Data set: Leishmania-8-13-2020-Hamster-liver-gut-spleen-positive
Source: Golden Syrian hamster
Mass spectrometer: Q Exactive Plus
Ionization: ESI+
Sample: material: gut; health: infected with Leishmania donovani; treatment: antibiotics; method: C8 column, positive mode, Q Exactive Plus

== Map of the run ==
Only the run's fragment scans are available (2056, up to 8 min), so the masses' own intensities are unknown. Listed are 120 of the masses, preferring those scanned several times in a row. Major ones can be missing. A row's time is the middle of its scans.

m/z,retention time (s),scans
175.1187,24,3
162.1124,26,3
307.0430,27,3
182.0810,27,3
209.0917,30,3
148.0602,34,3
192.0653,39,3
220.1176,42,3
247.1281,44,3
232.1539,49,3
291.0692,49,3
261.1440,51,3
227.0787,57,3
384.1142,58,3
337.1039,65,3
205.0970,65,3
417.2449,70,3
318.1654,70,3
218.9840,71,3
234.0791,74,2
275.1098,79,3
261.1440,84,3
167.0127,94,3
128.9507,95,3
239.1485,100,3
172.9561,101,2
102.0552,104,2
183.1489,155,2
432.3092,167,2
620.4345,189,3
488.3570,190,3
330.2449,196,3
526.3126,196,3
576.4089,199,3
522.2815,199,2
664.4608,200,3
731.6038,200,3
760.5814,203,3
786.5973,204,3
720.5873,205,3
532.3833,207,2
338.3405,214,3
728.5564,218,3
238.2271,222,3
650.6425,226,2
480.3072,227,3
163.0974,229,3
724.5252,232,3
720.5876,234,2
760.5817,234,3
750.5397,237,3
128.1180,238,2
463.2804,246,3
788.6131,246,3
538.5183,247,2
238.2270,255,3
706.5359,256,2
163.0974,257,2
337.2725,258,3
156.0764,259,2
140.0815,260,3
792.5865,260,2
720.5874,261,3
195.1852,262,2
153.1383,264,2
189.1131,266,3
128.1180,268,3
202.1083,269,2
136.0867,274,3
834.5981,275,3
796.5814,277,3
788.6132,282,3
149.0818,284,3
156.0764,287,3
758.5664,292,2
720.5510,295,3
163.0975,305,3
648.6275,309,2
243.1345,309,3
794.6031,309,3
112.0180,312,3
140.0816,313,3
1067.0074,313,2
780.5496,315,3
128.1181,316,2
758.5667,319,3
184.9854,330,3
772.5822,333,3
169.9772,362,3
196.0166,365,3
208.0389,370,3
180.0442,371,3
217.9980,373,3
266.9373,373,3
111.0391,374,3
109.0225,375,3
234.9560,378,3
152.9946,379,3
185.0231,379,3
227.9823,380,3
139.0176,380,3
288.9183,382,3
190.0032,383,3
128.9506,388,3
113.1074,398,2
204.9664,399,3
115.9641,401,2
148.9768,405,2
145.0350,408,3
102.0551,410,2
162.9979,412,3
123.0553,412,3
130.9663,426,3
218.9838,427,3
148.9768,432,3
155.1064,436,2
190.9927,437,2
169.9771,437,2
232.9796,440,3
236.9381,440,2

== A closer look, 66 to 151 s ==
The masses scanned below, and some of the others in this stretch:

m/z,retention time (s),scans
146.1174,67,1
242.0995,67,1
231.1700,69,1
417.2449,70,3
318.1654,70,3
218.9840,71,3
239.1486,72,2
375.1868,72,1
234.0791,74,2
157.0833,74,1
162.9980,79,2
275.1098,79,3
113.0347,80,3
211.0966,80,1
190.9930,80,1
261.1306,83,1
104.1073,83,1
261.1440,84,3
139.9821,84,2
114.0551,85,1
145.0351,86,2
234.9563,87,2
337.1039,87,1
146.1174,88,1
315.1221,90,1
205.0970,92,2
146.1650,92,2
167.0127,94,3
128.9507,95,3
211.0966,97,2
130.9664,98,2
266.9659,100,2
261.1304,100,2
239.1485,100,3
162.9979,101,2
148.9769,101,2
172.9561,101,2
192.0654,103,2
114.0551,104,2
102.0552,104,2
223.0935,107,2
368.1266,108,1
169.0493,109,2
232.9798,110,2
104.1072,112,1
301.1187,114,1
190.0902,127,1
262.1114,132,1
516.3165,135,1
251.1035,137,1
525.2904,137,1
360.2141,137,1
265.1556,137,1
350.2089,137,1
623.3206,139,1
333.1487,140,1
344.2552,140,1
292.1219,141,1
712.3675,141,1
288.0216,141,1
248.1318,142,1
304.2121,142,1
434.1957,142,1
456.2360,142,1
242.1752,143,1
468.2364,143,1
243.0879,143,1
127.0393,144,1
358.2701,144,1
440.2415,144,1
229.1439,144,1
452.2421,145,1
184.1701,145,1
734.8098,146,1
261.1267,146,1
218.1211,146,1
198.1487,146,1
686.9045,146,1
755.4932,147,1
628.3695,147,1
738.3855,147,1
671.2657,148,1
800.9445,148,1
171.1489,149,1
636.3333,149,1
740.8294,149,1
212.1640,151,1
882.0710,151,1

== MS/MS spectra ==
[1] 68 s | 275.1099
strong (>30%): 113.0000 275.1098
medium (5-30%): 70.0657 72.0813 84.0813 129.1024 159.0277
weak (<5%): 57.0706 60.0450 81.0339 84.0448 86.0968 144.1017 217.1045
Small ions: 86.0968 C5H12N+, 84.0448 C4H6NO+, 81.0339 C5H5O+, 72.0813 C4H10N+, 70.0657 C4H8N+, 60.0450 C2H6NO+, 57.0706 C4H9+. No confident formula. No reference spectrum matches.

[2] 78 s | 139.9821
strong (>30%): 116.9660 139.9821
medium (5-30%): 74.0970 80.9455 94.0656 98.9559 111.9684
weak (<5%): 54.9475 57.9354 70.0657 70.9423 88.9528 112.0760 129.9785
Likely inorganic or metal-containing ion.

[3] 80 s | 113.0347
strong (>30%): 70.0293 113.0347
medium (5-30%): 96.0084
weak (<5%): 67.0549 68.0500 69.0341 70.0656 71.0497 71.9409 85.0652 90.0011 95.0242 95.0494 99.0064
Putatively Uracil (C4H4N2O2, [M+H]+): O=c1cc[nH]c(=O)[nH]1.
Peaks:
70.0293 C3H4NO+ (loss of HNCO)
95.0242 C4H3N2O+ (loss of H2O)
96.0084 C4H2NO2+ (loss of NH3)
113.0347 C4H5N2O2+ (precursor)

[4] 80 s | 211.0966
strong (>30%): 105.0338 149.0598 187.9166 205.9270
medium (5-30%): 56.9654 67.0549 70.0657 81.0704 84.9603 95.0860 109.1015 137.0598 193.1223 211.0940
Small ions: 109.1015 C8H13+, 95.0860 C7H11+, 81.0704 C6H9+, 70.0657 C4H8N+, 67.0549 C5H7+. No confident formula. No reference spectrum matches.

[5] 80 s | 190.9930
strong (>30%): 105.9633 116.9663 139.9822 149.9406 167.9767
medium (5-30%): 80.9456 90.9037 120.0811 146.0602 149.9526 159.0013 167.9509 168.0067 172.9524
Likely inorganic or metal-containing ion.

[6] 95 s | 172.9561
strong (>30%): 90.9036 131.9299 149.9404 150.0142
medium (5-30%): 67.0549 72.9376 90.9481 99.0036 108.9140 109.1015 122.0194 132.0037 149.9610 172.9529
Probably not a sample metabolite as such: iron adduct ion, FeC4H6N2Cl+.

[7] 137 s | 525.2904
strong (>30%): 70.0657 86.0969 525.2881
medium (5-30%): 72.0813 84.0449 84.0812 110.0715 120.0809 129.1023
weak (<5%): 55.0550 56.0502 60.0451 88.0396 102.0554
Small ions: 120.0809 C8H10N+, 110.0715 C5H8N3+, 102.0554 C4H8NO2+, 88.0396 C3H6NO2+, 86.0969 C5H12N+, 84.0812 C5H10N+, 84.0449 C4H6NO+, 72.0813 C4H10N+, 70.0657 C4H8N+, 60.0451 C2H6NO+, 56.0502 C3H6N+, 55.0550 C4H7+. Tentative formulas, best first: C25H41N4O8+ 0.11. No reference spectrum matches.

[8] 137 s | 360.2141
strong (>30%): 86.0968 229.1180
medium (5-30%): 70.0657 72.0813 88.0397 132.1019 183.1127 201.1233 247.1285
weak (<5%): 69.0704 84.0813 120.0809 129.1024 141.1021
C16H30N3O6+; most likely C16H29N3O6 as [M+H]+. No structure assigned.
Peaks:
70.0657 C4H8N+
72.0813 C4H10N+
84.0813 C5H10N+
86.0968 C5H12N+
88.0397 C3H6NO2+
120.0809 C8H10N+
132.1019 C6H14NO2+
183.1127 C9H15N2O2+ (loss of C7H15NO4)
201.1233 C9H17N2O3+ (loss of C7H13NO3)
229.1180 C10H17N2O4+ (loss of C6H13NO2)
247.1285 C10H19N2O5+ (loss of C6H11NO)
Structure candidates for C16H29N3O6 [M+H]+, most likely first:
Ile-Asp-Ile, CCC(C)C(N)C(=O)NC(CC(=O)O)C(=O)NC(C(=O)O)C(C)CC: 13%
Leu-Asp-Ile, CCC(C)C(NC(=O)C(CC(=O)O)NC(=O)C(N)CC(C)C)C(=O)O: 8%
Ile-Asp-Leu, CCC(C)C(N)C(=O)NC(CC(=O)O)C(=O)NC(CC(C)C)C(=O)O: 6%
Leu-Asp-Leu, CC(C)CC(N)C(=O)NC(CC(=O)O)C(=O)NC(CC(C)C)C(=O)O: 6%
not listed: 67%

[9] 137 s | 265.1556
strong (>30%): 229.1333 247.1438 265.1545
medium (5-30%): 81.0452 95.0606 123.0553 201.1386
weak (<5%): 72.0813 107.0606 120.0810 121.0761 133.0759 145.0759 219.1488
C14H21N2O3+; most likely C14H20N2O3 as [M+H]+. No structure assigned.
Peaks:
72.0813 C4H10N+ (loss of C10H11NO3)
81.0452 C4H5N2+ (loss of C10H16O3)
95.0606 C5H7N2+ (loss of C9H14O3)
107.0606 C6H7N2+ (loss of C8H14O3)
120.0810 C8H10N+ (loss of C6H11NO3)
121.0761 C7H9N2+ (loss of C7H12O3)
123.0553 C6H7N2O+ (loss of C8H14O2)
133.0759 C8H9N2+ (loss of C6H12O3)
145.0759 C9H9N2+ (loss of C5H12O3)
201.1386 C13H17N2+ (loss of CH2O2 + H2O)
219.1488 C13H19N2O+ (loss of CH2O2)
229.1333 C14H17N2O+ (loss of 2 H2O)
247.1438 C14H19N2O2+ (loss of H2O)
265.1545 C14H21N2O3+ (precursor)

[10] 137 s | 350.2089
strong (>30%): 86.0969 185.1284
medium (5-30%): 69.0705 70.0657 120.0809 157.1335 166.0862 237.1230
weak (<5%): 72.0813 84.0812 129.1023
[M+H]+ of C18H27N3O4; probably Ile-Ala-Phe, CCC(C)C(N)C(=O)NC(C)C(=O)NC(Cc1ccccc1)C(=O)O or a near isomer.
Peaks:
69.0705 C5H9+
70.0657 C4H8N+
84.0812 C5H10N+
86.0969 C5H12N+
120.0809 C8H10N+
157.1335 C8H17N2O+ (loss of C10H11NO3)
166.0862 C9H12NO2+ (loss of C9H16N2O2)
185.1284 C9H17N2O2+ (loss of C9H11NO2)
237.1230 C12H17N2O3+ (loss of C6H11NO)

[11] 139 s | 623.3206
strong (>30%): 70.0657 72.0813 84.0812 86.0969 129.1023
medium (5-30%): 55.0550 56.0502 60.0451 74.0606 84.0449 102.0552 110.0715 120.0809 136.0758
Small ions: 120.0809 C8H10N+, 110.0715 C5H8N3+, 102.0552 C4H8NO2+, 86.0969 C5H12N+, 84.0812 C5H10N+, 84.0449 C4H6NO+, 74.0606 C3H8NO+, 72.0813 C4H10N+, 70.0657 C4H8N+, 60.0451 C2H6NO+, 56.0502 C3H6N+, 55.0550 C4H7+. No confident formula. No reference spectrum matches.

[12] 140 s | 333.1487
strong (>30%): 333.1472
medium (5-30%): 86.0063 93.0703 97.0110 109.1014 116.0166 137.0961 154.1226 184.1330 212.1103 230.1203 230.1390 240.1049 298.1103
C14H25N2O5S+; most likely C14H24N2O5S as [M+H]+. No structure assigned. Class: Carboxylic acids and derivatives.
Peaks:
86.0063 C3H4NS+
93.0703 C7H9+
97.0110 C5H5S+
109.1014 C8H13+
116.0166 C4H6NOS+
137.0961 C9H13O+ (loss of C5H12N2O4S)
154.1226 C9H16NO+ (loss of C5H9NO4S)
184.1330 C10H18NO2+ (loss of C4H7NO3S)
212.1103 C11H18NOS+ (loss of C3H7NO4)
230.1203 C11H20NO2S+ (loss of C3H5NO3)
230.1390 C11H20NO4+ (loss of C3H5NOS)
240.1049 C12H18NO2S+ (loss of C2H7NO3)
298.1103 C14H20NO4S+ (loss of H2O + NH3)
333.1472 C14H25N2O5S+ (precursor)
Structure candidates for C14H24N2O5S [M+H]+, most likely first:
O=C(O)CCCCCCCC1NC(C(=O)NCC(=O)O)CS1 (in silico): 17%
not listed: 83%

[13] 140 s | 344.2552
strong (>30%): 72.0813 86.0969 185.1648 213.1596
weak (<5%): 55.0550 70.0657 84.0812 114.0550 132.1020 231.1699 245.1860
C17H34N3O4+; most likely C17H33N3O4 as [M+H]+. No structure assigned. Class: Polypeptides.
Peaks:
55.0550 C4H7+
70.0657 C4H8N+
72.0813 C4H10N+
84.0812 C5H10N+
86.0969 C5H12N+
185.1648 C10H21N2O+ (loss of C7H13NO3)
213.1596 C11H21N2O2+ (loss of C6H13NO2)
231.1699 C11H23N2O3+ (loss of C6H11NO)
Structure candidates for C17H33N3O4 [M+H]+, most likely first:
Val-Ile-Ile, CCC(C)C(NC(=O)C(NC(=O)C(N)C(C)C)C(C)CC)C(=O)O: 6%
Val-Ile-Leu, CCC(C)C(NC(=O)C(N)C(C)C)C(=O)NC(CC(C)C)C(=O)O: 4%
Val-Leu-Ile, CCC(C)C(NC(=O)C(CC(C)C)NC(=O)C(N)C(C)C)C(=O)O: 3%
not listed: 87%

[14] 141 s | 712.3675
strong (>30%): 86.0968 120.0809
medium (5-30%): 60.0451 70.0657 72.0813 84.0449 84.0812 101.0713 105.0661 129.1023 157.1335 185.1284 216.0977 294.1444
Small ions: 120.0809 C8H10N+, 105.0661 C3H9N2O2+, 101.0713 C4H9N2O+, 86.0968 C5H12N+, 84.0812 C5H10N+, 84.0449 C4H6NO+, 72.0813 C4H10N+, 70.0657 C4H8N+, 60.0451 C2H6NO+. No confident formula. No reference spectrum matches.

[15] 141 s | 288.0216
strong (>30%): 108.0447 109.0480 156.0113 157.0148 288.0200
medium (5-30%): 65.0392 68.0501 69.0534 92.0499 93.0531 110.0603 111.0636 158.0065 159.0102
Tentative composition C10H11ClN3O3S+. This scan alone may not settle the call.
Peaks:
65.0392 C5H5+
68.0501 C4H6N+
92.0499 C6H6N+ (loss of C4H5ClN2O3S)
108.0447 C6H6NO+ (loss of C4H5ClN2O2S)
110.0603 C6H8NO+ (loss of C4H3ClN2O2S)
156.0113 C6H6NO2S+ (loss of C4H5ClN2O)
159.0102 C4H5N3O2S+•
288.0200 C10H11ClN3O3S+ (precursor)

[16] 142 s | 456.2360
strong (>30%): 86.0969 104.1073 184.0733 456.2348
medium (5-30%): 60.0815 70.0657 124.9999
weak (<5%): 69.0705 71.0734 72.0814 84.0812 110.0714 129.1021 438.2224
C19H39NO9P+; most likely C19H38NO9P as [M+H]+. No structure assigned.
Peaks:
60.0815 C3H10N+
70.0657 C4H8N+
84.0812 C5H10N+
86.0969 C5H12N+
104.1073 C5H14NO+
124.9999 C2H6O4P+
184.0733 C5H15NO4P+
456.2348 C19H39NO9P+ (precursor)
Structure candidates for C19H38NO9P [M+H]+, most likely first:
CCOC(=O)CCCCCCCC(=O)OCC(O)COP(=O)([O-])OCC[N+](C)(C)C (in silico): 13%
not listed: 87%

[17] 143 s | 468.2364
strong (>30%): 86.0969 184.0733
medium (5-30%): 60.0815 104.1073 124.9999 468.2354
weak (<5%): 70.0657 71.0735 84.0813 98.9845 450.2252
A weak lead: LPC 12:2;O2, C20H38NO9P, [M+H]+.
Peaks:
60.0815 C3H10N+
86.0969 C5H12N+
104.1073 C5H14NO+
124.9999 C2H6O4P+
184.0733 C5H15NO4P+
468.2354 C20H39NO9P+ (precursor)

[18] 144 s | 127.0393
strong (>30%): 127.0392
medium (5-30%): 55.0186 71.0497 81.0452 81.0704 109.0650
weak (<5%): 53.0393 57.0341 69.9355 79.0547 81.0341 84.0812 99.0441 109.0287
Neutral losses: H2O to 109.0287, CO to 99.0441, CH2O2 to 81.0341, C2H2O3 to 53.0393. Small ions: 81.0452 C4H5N2+, 81.0341 C5H5O+, 79.0547 C6H7+, 71.0497 C4H7O+, 57.0341 C3H5O+, 55.0186 C3H3O+, 53.0393 C4H5+. No confident formula. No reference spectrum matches.

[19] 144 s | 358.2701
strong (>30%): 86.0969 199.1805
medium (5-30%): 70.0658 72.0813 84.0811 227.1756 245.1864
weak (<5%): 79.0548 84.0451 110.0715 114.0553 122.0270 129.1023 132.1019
C18H36N3O4+; most likely C18H35N3O4 as [M+H]+. No structure assigned.
Peaks:
70.0658 C4H8N+
72.0813 C4H10N+
84.0811 C5H10N+
86.0969 C5H12N+
114.0553 C5H8NO2+
129.1023 C6H13N2O+
199.1805 C11H23N2O+ (loss of C7H13NO3)
227.1756 C12H23N2O2+ (loss of C6H13NO2)
245.1864 C12H25N2O3+ (loss of C6H11NO)
Structure candidates for C18H35N3O4 [M+H]+, most likely first:
Leu-leu-leu, CC(C)CC(N)C(=O)NC(CC(C)C)C(=O)NC(CC(C)C)C(=O)O: 15%
Ile-Ile-Ile, CCC(C)C(N)C(=O)NC(C(=O)NC(C(=O)O)C(C)CC)C(C)CC: 4%
not listed: 81%

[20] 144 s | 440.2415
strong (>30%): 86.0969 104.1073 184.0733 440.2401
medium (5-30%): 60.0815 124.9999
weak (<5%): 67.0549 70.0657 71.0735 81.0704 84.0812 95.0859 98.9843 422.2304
A weak lead: PC 11:0, C19H38NO8P, [M+H]+.
Peaks:
60.0815 C3H10N+
70.0657 C4H8N+
81.0704 C6H9+
86.0969 C5H12N+
104.1073 C5H14NO+
124.9999 C2H6O4P+
184.0733 C5H15NO4P+
422.2304 C19H37NO7P+ (loss of H2O)
440.2401 C19H39NO8P+ (precursor)

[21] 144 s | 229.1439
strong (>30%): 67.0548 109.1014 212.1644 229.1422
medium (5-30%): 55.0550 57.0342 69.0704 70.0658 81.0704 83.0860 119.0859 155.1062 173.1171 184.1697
Neutral losses: C6H10O4 to 83.0860. Small ions: 109.1014 C8H13+, 83.0860 C6H11+, 81.0704 C6H9+, 70.0658 C4H8N+, 69.0704 C5H9+, 67.0548 C5H7+, 57.0342 C3H5O+, 55.0550 C4H7+. No confident formula. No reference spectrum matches.

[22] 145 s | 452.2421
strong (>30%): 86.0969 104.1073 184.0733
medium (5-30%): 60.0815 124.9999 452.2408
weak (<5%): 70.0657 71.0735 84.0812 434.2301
Tentative composition C20H39NO8P+. Class: Glycerophospholipids.
Peaks:
60.0815 C3H10N+
86.0969 C5H12N+
104.1073 C5H14NO+
124.9999 C2H6O4P+
184.0733 C5H15NO4P+
452.2408 C20H39NO8P+ (precursor)

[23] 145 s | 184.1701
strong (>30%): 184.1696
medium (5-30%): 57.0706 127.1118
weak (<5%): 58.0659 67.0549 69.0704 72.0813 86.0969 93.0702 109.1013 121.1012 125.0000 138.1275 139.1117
Tentatively N-cyclopropyloctanamide, CCCCCCCC(=O)NC1CC1 (C11H21NO, [M+H]+).
Peaks:
57.0706 C4H9+ (loss of C7H13NO)
58.0659 C3H8N+ (loss of C8H14O)
67.0549 C5H7+ (loss of C6H15NO)
69.0704 C5H9+ (loss of C6H13NO)
72.0813 C4H10N+ (loss of C7H12O)
86.0969 C5H12N+ (loss of C6H10O)
93.0702 C7H9+
109.1013 C8H13+ (loss of C3H9NO)
121.1012 C9H13+
127.1118 C8H15O+ (loss of C3H7N)
139.1117 C9H15O+ (loss of C2H7N)
184.1696 C11H22NO+ (precursor)
Structure candidates for C11H21NO [M+H]+, most likely first:
N-cyclopropyloctanamide, CCCCCCCC(=O)NC1CC1: 65%
not listed: 35%

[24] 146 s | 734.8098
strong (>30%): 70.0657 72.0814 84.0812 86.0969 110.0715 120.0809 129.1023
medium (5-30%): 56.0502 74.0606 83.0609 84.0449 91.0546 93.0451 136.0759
Small ions: 120.0809 C8H10N+, 110.0715 C5H8N3+, 93.0451 C5H5N2+, 91.0546 C7H7+, 86.0969 C5H12N+, 84.0812 C5H10N+, 84.0449 C4H6NO+, 83.0609 C4H7N2+, 74.0606 C3H8NO+, 72.0814 C4H10N+, 70.0657 C4H8N+, 56.0502 C3H6N+. No confident formula. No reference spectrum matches.

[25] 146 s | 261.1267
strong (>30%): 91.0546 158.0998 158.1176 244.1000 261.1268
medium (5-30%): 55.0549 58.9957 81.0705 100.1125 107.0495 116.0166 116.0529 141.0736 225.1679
Tentatively 2-[(2-pentyl-1,3-thiazolidine-4-carbonyl)amino]acetic acid, CCCCCC1NC(C(=O)NCC(=O)O)CS1 or a related isomer (C11H20N2O3S, [M+H]+). Class: Carboxylic acids and derivatives. This scan alone may not settle the call.
Peaks:
55.0549 C4H7+
58.9957 C2H3S+
81.0705 C6H9+ (loss of C5H12N2O3S)
91.0546 C7H7+
100.1125 C6H14N+ (loss of C5H7NO3S)
107.0495 C7H7O+
116.0166 C4H6NOS+ (loss of C7H15NO2)
116.0529 C5H10NS+ (loss of C6H11NO3)
141.0736 C8H13S+ (loss of C3H8N2O3)
158.0998 C8H16NS+ (loss of C3H5NO3)
158.1176 C8H16NO2+ (loss of C3H5NOS)
244.1000 C11H18NO3S+ (loss of NH3)
261.1268 C11H21N2O3S+ (precursor)

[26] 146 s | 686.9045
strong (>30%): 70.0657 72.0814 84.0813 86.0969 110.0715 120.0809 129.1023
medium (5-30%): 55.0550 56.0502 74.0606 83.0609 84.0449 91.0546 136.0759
Small ions: 120.0809 C8H10N+, 110.0715 C5H8N3+, 91.0546 C7H7+, 86.0969 C5H12N+, 84.0813 C5H10N+, 84.0449 C4H6NO+, 83.0609 C4H7N2+, 74.0606 C3H8NO+, 72.0814 C4H10N+, 70.0657 C4H8N+, 56.0502 C3H6N+, 55.0550 C4H7+. No confident formula. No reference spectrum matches.

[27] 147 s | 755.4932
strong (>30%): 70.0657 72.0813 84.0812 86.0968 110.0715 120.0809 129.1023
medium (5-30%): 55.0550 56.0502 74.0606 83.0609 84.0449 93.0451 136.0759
Small ions: 120.0809 C8H10N+, 110.0715 C5H8N3+, 93.0451 C5H5N2+, 86.0968 C5H12N+, 84.0812 C5H10N+, 84.0449 C4H6NO+, 83.0609 C4H7N2+, 74.0606 C3H8NO+, 72.0813 C4H10N+, 70.0657 C4H8N+, 56.0502 C3H6N+, 55.0550 C4H7+. No confident formula. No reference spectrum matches.

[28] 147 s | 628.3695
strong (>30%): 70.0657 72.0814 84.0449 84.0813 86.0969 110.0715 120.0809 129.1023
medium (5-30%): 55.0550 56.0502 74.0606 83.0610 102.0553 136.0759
Small ions: 120.0809 C8H10N+, 110.0715 C5H8N3+, 102.0553 C4H8NO2+, 86.0969 C5H12N+, 84.0813 C5H10N+, 84.0449 C4H6NO+, 83.0610 C4H7N2+, 74.0606 C3H8NO+, 72.0814 C4H10N+, 70.0657 C4H8N+, 56.0502 C3H6N+, 55.0550 C4H7+. No confident formula. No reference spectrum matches.

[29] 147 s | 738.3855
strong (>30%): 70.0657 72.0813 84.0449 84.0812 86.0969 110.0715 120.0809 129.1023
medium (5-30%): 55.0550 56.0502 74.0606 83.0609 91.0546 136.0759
Small ions: 120.0809 C8H10N+, 110.0715 C5H8N3+, 91.0546 C7H7+, 86.0969 C5H12N+, 84.0812 C5H10N+, 84.0449 C4H6NO+, 83.0609 C4H7N2+, 74.0606 C3H8NO+, 72.0813 C4H10N+, 70.0657 C4H8N+, 56.0502 C3H6N+, 55.0550 C4H7+. No confident formula. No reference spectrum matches.

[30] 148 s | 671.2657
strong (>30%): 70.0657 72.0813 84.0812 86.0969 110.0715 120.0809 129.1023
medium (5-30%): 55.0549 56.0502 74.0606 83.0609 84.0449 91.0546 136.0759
Small ions: 120.0809 C8H10N+, 110.0715 C5H8N3+, 91.0546 C7H7+, 86.0969 C5H12N+, 84.0812 C5H10N+, 84.0449 C4H6NO+, 83.0609 C4H7N2+, 74.0606 C3H8NO+, 72.0813 C4H10N+, 70.0657 C4H8N+, 56.0502 C3H6N+, 55.0549 C4H7+. No confident formula. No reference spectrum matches.

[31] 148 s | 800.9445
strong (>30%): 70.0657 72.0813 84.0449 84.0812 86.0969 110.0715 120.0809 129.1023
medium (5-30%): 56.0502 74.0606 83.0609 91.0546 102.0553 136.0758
Small ions: 120.0809 C8H10N+, 110.0715 C5H8N3+, 102.0553 C4H8NO2+, 91.0546 C7H7+, 86.0969 C5H12N+, 84.0812 C5H10N+, 84.0449 C4H6NO+, 83.0609 C4H7N2+, 74.0606 C3H8NO+, 72.0813 C4H10N+, 70.0657 C4H8N+, 56.0502 C3H6N+. No confident formula. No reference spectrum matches.

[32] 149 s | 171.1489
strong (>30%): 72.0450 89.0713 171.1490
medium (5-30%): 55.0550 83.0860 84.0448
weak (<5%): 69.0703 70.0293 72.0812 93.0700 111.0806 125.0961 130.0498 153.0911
Tentatively 3-Cyclohexyl-1,1-dimethylurea, CN(C)C(=O)NC1CCCCC1 (C9H18N2O, [M+H]+).
Peaks:
55.0550 C4H7+ (loss of C5H12N2O)
69.0703 C5H9+ (loss of C4H10N2O)
72.0450 C3H6NO+ (loss of C6H13N)
83.0860 C6H11+ (loss of C3H8N2O)
84.0448 C4H6NO+ (loss of C5H13N)
89.0713 C3H9N2O+ (loss of C6H10)
111.0806 C7H11O+ (loss of C2H8N2)
125.0961 C8H13O+ (loss of CH6N2)
171.1490 C9H19N2O+ (precursor)
Structure candidates for C9H18N2O [M+H]+, most likely first:
3-Cyclohexyl-1,1-dimethylurea, CN(C)C(=O)NC1CCCCC1: 54%
not listed: 46%

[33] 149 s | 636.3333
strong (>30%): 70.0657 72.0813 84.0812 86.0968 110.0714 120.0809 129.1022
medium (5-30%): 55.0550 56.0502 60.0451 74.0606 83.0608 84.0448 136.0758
Small ions: 120.0809 C8H10N+, 110.0714 C5H8N3+, 86.0968 C5H12N+, 84.0812 C5H10N+, 84.0448 C4H6NO+, 83.0608 C4H7N2+, 74.0606 C3H8NO+, 72.0813 C4H10N+, 70.0657 C4H8N+, 60.0451 C2H6NO+, 56.0502 C3H6N+, 55.0550 C4H7+. No confident formula. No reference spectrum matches.

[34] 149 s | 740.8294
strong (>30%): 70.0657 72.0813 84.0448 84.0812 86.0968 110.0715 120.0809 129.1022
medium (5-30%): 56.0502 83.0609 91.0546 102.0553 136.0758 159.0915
Small ions: 159.0915 C10H11N2+, 120.0809 C8H10N+, 110.0715 C5H8N3+, 102.0553 C4H8NO2+, 91.0546 C7H7+, 86.0968 C5H12N+, 84.0812 C5H10N+, 84.0448 C4H6NO+, 83.0609 C4H7N2+, 72.0813 C4H10N+, 70.0657 C4H8N+, 56.0502 C3H6N+. No confident formula. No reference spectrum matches.

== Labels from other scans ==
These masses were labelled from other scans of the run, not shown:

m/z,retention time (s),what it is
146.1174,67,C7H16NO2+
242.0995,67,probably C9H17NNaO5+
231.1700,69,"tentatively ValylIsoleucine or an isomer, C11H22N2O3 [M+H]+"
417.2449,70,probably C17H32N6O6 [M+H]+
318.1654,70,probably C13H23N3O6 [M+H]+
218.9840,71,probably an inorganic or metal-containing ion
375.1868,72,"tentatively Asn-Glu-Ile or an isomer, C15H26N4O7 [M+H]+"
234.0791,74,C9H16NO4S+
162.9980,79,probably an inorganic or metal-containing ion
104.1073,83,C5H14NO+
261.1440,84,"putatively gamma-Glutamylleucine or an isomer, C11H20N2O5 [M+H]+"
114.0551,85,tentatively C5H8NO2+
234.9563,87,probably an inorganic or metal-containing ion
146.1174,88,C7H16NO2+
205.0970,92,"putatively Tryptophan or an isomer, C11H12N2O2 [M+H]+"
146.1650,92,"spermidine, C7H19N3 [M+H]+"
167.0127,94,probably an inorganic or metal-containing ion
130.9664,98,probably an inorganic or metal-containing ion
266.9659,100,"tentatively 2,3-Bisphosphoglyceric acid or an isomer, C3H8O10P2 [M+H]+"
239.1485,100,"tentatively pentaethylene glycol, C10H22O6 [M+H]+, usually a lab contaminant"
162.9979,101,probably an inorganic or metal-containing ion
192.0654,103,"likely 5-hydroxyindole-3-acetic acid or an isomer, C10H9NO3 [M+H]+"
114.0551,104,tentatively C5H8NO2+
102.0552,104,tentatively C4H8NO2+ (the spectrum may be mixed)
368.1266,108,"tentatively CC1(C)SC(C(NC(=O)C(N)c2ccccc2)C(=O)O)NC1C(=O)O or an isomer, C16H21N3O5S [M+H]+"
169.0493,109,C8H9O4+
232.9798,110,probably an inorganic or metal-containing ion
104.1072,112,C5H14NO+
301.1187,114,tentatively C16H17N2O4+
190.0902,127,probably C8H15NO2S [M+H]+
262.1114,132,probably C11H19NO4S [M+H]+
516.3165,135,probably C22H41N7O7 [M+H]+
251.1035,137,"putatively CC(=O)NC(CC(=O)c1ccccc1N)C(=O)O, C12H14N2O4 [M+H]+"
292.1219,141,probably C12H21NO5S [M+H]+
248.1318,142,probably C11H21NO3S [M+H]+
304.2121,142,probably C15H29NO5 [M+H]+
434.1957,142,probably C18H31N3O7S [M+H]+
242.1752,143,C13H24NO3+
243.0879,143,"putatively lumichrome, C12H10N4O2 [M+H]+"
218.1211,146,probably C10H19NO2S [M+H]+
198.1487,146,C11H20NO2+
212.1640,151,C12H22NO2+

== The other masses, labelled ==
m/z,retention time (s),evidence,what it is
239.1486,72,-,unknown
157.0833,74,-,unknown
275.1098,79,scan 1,unknown
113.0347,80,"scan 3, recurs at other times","putatively Uracil, C4H4N2O2 [M+H]+ (perhaps background, or a peak's tail)"
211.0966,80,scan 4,unknown
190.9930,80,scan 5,probably an inorganic or metal-containing ion
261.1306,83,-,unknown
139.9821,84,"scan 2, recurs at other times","probably an inorganic or metal-containing ion (perhaps background, or a peak's tail)"
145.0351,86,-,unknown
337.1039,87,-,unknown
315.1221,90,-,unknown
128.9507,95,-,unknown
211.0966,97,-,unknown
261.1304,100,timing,"probably [M+Na]+ of the molecule that gives 239.1485 (tentatively pentaethylene glycol), usually a lab contaminant"
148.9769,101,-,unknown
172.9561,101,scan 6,probably an iron adduct ion
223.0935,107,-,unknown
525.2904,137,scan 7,unknown
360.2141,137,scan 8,probably C16H29N3O6 [M+H]+
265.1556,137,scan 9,probably C14H20N2O3 [M+H]+
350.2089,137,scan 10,"likely Ile-Ala-Phe or an isomer, C18H27N3O4 [M+H]+"
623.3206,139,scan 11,unknown
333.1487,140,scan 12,probably C14H24N2O5S [M+H]+
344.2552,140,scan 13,probably C17H33N3O4 [M+H]+
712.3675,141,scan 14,unknown
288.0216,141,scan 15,tentatively C10H11ClN3O3S+
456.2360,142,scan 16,probably C19H38NO9P [M+H]+
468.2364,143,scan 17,"tentatively LPC 12:2;O2, C20H38NO9P [M+H]+"
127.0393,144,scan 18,unknown
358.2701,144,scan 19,probably C18H35N3O4 [M+H]+
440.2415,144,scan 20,"tentatively PC 11:0, C19H38NO8P [M+H]+"
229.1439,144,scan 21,unknown
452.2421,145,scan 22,tentatively C20H39NO8P+
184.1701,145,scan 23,"tentatively N-cyclopropyloctanamide, C11H21NO [M+H]+"
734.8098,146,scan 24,unknown
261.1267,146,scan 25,"tentatively 2-[(2-pentyl-1,3-thiazolidine-4-carbonyl)amino]acetic acid or an isomer, C11H20N2O3S [M+H]+"
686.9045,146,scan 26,unknown
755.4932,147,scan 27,unknown
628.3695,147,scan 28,unknown
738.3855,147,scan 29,unknown
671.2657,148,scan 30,unknown
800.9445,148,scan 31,unknown
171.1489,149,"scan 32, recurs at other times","tentatively 3-Cyclohexyl-1,1-dimethylurea, C9H18N2O [M+H]+ (perhaps background, or a peak's tail)"
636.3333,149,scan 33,unknown
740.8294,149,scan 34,unknown
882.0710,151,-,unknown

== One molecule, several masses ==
- At 100 s, 2 masses probably come from one molecule, tentatively pentaethylene glycol (C10H22O6), usually a lab contaminant: 239.1485 [M+H]+ and 261.1304 [M+Na]+.